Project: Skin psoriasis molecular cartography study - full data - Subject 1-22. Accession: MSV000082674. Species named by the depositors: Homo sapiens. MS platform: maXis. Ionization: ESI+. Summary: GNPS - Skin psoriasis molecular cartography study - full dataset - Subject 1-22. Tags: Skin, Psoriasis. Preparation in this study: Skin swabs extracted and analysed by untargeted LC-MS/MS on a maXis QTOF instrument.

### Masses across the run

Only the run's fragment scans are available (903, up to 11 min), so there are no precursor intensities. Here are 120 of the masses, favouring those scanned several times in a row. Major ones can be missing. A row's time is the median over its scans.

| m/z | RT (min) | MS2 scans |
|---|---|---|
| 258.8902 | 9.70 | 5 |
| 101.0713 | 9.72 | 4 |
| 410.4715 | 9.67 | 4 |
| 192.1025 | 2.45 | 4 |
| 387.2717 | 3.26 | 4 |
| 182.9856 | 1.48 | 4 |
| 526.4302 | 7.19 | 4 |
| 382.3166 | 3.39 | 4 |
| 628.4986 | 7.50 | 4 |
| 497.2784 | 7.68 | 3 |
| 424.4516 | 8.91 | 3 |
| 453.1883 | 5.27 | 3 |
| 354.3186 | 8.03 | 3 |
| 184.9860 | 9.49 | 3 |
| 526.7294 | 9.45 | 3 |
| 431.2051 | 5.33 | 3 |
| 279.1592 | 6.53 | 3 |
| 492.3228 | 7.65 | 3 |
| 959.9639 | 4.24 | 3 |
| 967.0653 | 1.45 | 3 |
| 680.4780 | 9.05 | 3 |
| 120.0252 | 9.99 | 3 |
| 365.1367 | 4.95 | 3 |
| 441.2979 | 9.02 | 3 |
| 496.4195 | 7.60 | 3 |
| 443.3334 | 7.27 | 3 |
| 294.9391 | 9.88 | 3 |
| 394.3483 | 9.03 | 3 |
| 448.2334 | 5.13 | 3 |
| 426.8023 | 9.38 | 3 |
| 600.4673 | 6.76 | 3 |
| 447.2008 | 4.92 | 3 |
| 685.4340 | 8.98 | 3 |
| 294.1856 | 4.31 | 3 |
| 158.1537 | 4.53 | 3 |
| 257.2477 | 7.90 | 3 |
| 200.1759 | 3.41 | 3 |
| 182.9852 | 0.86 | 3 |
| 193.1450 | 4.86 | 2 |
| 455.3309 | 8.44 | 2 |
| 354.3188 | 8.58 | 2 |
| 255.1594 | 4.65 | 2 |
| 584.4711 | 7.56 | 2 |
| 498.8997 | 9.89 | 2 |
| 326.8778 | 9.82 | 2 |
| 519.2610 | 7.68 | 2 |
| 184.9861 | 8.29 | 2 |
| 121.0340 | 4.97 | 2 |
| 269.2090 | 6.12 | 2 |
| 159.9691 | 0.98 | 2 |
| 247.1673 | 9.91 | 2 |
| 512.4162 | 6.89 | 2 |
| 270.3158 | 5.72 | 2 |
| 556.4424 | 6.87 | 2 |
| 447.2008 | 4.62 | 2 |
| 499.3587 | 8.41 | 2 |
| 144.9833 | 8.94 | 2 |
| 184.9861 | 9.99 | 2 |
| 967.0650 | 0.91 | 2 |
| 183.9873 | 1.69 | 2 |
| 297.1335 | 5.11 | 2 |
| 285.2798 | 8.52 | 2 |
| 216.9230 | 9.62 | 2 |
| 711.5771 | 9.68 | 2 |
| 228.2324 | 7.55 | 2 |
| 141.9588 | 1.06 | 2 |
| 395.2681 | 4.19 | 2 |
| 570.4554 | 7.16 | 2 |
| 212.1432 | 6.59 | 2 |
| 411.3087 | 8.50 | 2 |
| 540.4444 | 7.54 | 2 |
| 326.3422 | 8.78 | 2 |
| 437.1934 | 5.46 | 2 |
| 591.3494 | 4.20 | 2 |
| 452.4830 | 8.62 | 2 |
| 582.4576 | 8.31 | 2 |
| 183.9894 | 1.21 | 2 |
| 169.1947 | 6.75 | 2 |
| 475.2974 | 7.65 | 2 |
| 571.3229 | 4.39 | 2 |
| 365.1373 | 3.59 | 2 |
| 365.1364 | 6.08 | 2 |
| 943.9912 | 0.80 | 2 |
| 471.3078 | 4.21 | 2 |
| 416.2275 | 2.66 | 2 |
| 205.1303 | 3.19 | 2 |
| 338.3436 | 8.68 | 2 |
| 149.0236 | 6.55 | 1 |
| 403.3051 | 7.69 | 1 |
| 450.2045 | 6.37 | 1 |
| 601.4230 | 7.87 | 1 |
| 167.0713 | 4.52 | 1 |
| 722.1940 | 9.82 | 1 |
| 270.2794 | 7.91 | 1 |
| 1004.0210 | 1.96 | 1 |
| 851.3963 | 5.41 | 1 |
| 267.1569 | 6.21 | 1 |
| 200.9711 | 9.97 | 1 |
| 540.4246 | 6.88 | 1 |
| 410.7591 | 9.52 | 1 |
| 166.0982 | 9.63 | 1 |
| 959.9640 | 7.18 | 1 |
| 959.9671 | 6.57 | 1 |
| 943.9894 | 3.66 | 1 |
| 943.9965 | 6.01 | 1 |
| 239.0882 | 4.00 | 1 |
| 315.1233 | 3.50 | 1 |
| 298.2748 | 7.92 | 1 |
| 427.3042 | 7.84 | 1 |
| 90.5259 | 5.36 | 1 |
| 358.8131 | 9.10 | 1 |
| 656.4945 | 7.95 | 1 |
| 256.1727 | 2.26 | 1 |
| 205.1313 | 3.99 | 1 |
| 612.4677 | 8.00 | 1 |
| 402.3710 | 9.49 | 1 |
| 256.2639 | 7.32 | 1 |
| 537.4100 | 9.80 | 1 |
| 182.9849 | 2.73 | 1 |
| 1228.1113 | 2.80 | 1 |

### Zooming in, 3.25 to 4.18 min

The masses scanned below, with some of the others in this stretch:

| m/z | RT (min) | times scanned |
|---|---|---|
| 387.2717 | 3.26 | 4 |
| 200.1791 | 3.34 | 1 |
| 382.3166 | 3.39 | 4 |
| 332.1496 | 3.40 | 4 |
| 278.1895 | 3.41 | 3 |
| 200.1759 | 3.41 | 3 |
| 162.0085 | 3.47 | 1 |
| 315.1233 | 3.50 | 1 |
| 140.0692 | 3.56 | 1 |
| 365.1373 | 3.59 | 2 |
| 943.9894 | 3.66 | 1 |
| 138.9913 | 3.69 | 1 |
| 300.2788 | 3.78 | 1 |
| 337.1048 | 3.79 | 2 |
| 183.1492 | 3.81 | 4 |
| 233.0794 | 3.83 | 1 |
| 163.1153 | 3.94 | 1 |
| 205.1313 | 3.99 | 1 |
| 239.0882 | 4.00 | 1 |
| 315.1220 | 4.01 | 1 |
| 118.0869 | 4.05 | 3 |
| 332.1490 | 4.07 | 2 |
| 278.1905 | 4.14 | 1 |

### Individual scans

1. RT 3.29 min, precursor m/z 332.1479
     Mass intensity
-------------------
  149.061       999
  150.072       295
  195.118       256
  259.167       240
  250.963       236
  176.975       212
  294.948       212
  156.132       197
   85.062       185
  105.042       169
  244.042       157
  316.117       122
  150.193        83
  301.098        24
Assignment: Ion formula probably C18H22NO5+. This scan alone may not settle the call.

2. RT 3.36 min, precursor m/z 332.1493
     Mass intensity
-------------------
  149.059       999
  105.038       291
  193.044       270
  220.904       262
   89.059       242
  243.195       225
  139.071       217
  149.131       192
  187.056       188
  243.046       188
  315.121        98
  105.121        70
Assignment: Ion formula probably C18H22NO5+.

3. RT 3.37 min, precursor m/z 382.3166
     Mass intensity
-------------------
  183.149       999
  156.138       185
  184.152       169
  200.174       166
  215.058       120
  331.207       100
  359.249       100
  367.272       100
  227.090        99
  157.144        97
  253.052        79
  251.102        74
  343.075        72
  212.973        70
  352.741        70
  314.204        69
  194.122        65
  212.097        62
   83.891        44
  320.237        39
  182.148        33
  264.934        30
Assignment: Ion formula C20H40N5O2+; adduct and structure open. Another ion of the same compound would help confirm this. Estimated probability 0.91.
Fragment ions:
  156.138: C9H18NO+
  157.144: C7H17N4+
  183.149: C10H19N2O+ (C10H21N3O lost)

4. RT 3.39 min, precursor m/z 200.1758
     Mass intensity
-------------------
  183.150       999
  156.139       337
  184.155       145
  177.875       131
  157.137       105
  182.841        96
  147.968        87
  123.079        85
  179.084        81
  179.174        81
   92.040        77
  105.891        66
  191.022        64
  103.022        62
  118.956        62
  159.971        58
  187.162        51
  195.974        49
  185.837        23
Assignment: Ion formula probably C10H22N3O+. Another ion of the same compound would help confirm this. Estimated probability 0.88.
Fragment ions:
  156.139: C9H18NO+ (CH4N2 lost)
  183.150: C10H19N2O+ (NH3 lost)

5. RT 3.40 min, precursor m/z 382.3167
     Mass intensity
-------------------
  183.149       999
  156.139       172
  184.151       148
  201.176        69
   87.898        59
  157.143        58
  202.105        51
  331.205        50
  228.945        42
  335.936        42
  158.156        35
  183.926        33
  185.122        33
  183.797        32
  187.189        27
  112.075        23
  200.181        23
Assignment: Ion formula probably C20H40N5O2+. Another ion of the same compound would help confirm this. Estimated probability 0.86.
Fragment ions:
  156.139: C9H18NO+
  183.149: C10H19N2O+ (C10H21N3O lost)

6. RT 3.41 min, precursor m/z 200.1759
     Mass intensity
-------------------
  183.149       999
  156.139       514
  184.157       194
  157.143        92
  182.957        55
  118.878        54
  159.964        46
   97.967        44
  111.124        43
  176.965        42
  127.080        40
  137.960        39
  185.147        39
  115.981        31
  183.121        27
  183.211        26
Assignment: Ion formula C10H22N3O+; adduct and structure open. Another ion of the same compound would help confirm this. Estimated probability 0.92.
Fragment ions:
  156.139: C9H18NO+ (CH4N2 lost)
  183.149: C10H19N2O+ (NH3 lost)

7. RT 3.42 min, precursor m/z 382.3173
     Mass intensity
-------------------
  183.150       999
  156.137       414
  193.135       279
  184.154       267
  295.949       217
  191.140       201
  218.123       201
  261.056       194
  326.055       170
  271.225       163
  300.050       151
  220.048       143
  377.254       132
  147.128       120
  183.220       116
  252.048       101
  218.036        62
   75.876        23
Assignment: Ion formula probably C20H40N5O2+. Another ion of the same compound would help confirm this.

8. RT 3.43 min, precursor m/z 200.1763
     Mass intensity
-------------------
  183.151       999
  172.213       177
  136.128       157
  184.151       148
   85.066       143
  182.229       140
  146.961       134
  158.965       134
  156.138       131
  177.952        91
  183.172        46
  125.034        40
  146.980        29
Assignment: Ion formula C10H22N3O+; adduct and structure open. This scan alone may not settle the call.

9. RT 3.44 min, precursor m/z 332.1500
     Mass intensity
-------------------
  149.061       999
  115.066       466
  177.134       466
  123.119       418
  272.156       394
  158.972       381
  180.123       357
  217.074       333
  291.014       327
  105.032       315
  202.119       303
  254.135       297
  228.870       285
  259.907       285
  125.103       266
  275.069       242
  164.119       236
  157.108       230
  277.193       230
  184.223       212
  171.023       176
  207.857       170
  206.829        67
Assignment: Ion formula probably C18H22NO5+. Much of the strong signal is not assigned to this ion.

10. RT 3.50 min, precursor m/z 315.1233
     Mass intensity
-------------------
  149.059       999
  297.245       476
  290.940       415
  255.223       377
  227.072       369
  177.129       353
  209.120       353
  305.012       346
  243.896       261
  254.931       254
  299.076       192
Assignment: Ion formula probably C18H19O5+. This scan alone may not settle the call. Much of the strong signal is not assigned to this ion.

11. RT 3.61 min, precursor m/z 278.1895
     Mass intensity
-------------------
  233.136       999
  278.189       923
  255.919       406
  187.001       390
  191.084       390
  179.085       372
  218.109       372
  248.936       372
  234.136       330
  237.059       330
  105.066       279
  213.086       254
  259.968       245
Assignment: Ion formula C20H24N+; adduct and structure open. Much of the strong signal is not assigned to this ion.

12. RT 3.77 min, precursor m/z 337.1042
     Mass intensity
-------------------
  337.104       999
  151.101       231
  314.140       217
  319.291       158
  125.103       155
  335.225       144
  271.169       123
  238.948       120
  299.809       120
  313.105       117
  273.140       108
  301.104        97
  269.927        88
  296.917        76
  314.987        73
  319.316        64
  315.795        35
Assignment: Ion formula probably C18H18NaO5+. Another ion of the same compound would help confirm this.

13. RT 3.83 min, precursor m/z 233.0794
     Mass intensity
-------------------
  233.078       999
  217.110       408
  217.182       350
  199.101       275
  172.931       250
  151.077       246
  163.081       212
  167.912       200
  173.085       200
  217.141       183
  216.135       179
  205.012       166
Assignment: Ion formula probably C11H14NaO4+. Another ion of the same compound would help confirm this. Much of the strong signal is not assigned to this ion.

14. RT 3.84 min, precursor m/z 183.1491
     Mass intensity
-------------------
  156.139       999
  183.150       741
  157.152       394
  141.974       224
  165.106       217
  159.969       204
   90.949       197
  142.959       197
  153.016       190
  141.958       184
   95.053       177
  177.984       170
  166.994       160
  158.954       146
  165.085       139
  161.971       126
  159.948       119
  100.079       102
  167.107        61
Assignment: Ion formula C10H19N2O+; adduct and structure open. This scan alone may not settle the call. Much of the strong signal is not assigned to this ion.

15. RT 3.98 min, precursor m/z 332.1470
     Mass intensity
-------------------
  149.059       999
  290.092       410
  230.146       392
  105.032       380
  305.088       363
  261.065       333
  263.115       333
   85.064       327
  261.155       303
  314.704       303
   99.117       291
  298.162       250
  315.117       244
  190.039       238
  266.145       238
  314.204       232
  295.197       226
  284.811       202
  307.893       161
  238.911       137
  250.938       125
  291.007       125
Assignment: Ion formula probably C18H22NO5+. This scan alone may not settle the call. Much of the strong signal is not assigned to this ion.

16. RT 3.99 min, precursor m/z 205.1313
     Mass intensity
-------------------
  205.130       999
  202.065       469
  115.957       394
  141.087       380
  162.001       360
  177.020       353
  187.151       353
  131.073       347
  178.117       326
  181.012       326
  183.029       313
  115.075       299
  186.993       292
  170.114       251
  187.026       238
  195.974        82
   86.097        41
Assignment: Ion formula probably C10H18N2NaO+. Another ion of the same compound would help confirm this. Much of the strong signal is not assigned to this ion.

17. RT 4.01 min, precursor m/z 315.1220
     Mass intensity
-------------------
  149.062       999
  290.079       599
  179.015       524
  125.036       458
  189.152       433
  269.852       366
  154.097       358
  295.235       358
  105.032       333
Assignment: Ion formula probably C18H19O5+. Much of the strong signal is not assigned to this ion.

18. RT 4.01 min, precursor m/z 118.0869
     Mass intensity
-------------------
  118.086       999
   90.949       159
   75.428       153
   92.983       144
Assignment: Ion formula probably C5H12NO2+. This scan alone may not settle the call.

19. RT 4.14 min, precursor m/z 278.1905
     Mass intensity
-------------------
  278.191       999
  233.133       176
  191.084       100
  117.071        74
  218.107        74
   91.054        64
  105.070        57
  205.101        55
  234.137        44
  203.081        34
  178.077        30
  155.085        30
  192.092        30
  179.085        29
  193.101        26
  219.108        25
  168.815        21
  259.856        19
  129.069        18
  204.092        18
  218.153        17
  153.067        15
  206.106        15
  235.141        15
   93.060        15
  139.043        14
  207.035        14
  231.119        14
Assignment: Ion formula C20H24N+; adduct and structure open. Estimated probability 1.00. Likely class: Dibenzocycloheptenes.
Fragment ions:
  91.054: C7H7+ (C13H17N lost)
  105.070: C8H9+ (C12H15N lost)
  117.071: C9H9+ (C11H15N lost)
  129.069: C10H9+ (C10H15N lost)
  155.085: C12H11+ (C8H13N lost)
  178.077: C14H10+•
  179.085: C14H11+ (C6H13N lost)
  191.084: C15H11+ (C5H13N lost)
  192.092: C15H12+•
  193.101: C15H13+ (C5H11N lost)
  204.092: C16H12+•
  205.101: C16H13+ (C4H11N lost)
  218.107: C17H14+•
  233.133: C18H17+ (C2H7N lost)
  278.191: precursor

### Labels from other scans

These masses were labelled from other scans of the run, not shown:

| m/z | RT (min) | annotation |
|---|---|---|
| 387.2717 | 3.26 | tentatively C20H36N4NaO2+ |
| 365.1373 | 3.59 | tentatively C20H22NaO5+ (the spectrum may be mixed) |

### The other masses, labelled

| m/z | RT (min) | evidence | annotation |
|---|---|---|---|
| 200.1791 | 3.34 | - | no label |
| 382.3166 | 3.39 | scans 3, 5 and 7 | probably C20H40N5O2+ |
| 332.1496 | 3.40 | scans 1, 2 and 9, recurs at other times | tentatively C18H22NO5+ (perhaps background, or a peak's tail) |
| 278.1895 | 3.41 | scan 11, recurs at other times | probably C20H24N+ (the spectrum may be mixed) (perhaps background, or a peak's tail) |
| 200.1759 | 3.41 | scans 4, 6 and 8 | tentatively C10H22N3O+ |
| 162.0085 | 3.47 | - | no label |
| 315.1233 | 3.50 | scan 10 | tentatively C18H19O5+ (the spectrum may be mixed) |
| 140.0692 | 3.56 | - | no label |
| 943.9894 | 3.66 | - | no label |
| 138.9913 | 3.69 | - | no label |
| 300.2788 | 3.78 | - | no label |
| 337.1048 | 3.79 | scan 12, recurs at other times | tentatively C18H18NaO5+ (perhaps background, or a peak's tail) |
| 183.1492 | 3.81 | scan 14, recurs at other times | probably C10H19N2O+ (the spectrum may be mixed) (perhaps background, or a peak's tail) |
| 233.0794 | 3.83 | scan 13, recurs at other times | tentatively C11H14NaO4+ (the spectrum may be mixed) (perhaps background, or a peak's tail) |
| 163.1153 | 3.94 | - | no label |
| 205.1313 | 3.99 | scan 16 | tentatively C10H18N2NaO+ (the spectrum may be mixed) |
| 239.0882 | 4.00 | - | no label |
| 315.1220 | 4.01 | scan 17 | tentatively C18H19O5+ (the spectrum may be mixed) |
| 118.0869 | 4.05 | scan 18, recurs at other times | tentatively C5H12NO2+ (perhaps background, or a peak's tail) |
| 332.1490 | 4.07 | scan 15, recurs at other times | tentatively C18H22NO5+ (the spectrum may be mixed) (perhaps background, or a peak's tail) |
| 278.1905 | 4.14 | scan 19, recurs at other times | C20H24N+ (perhaps background, or a peak's tail) |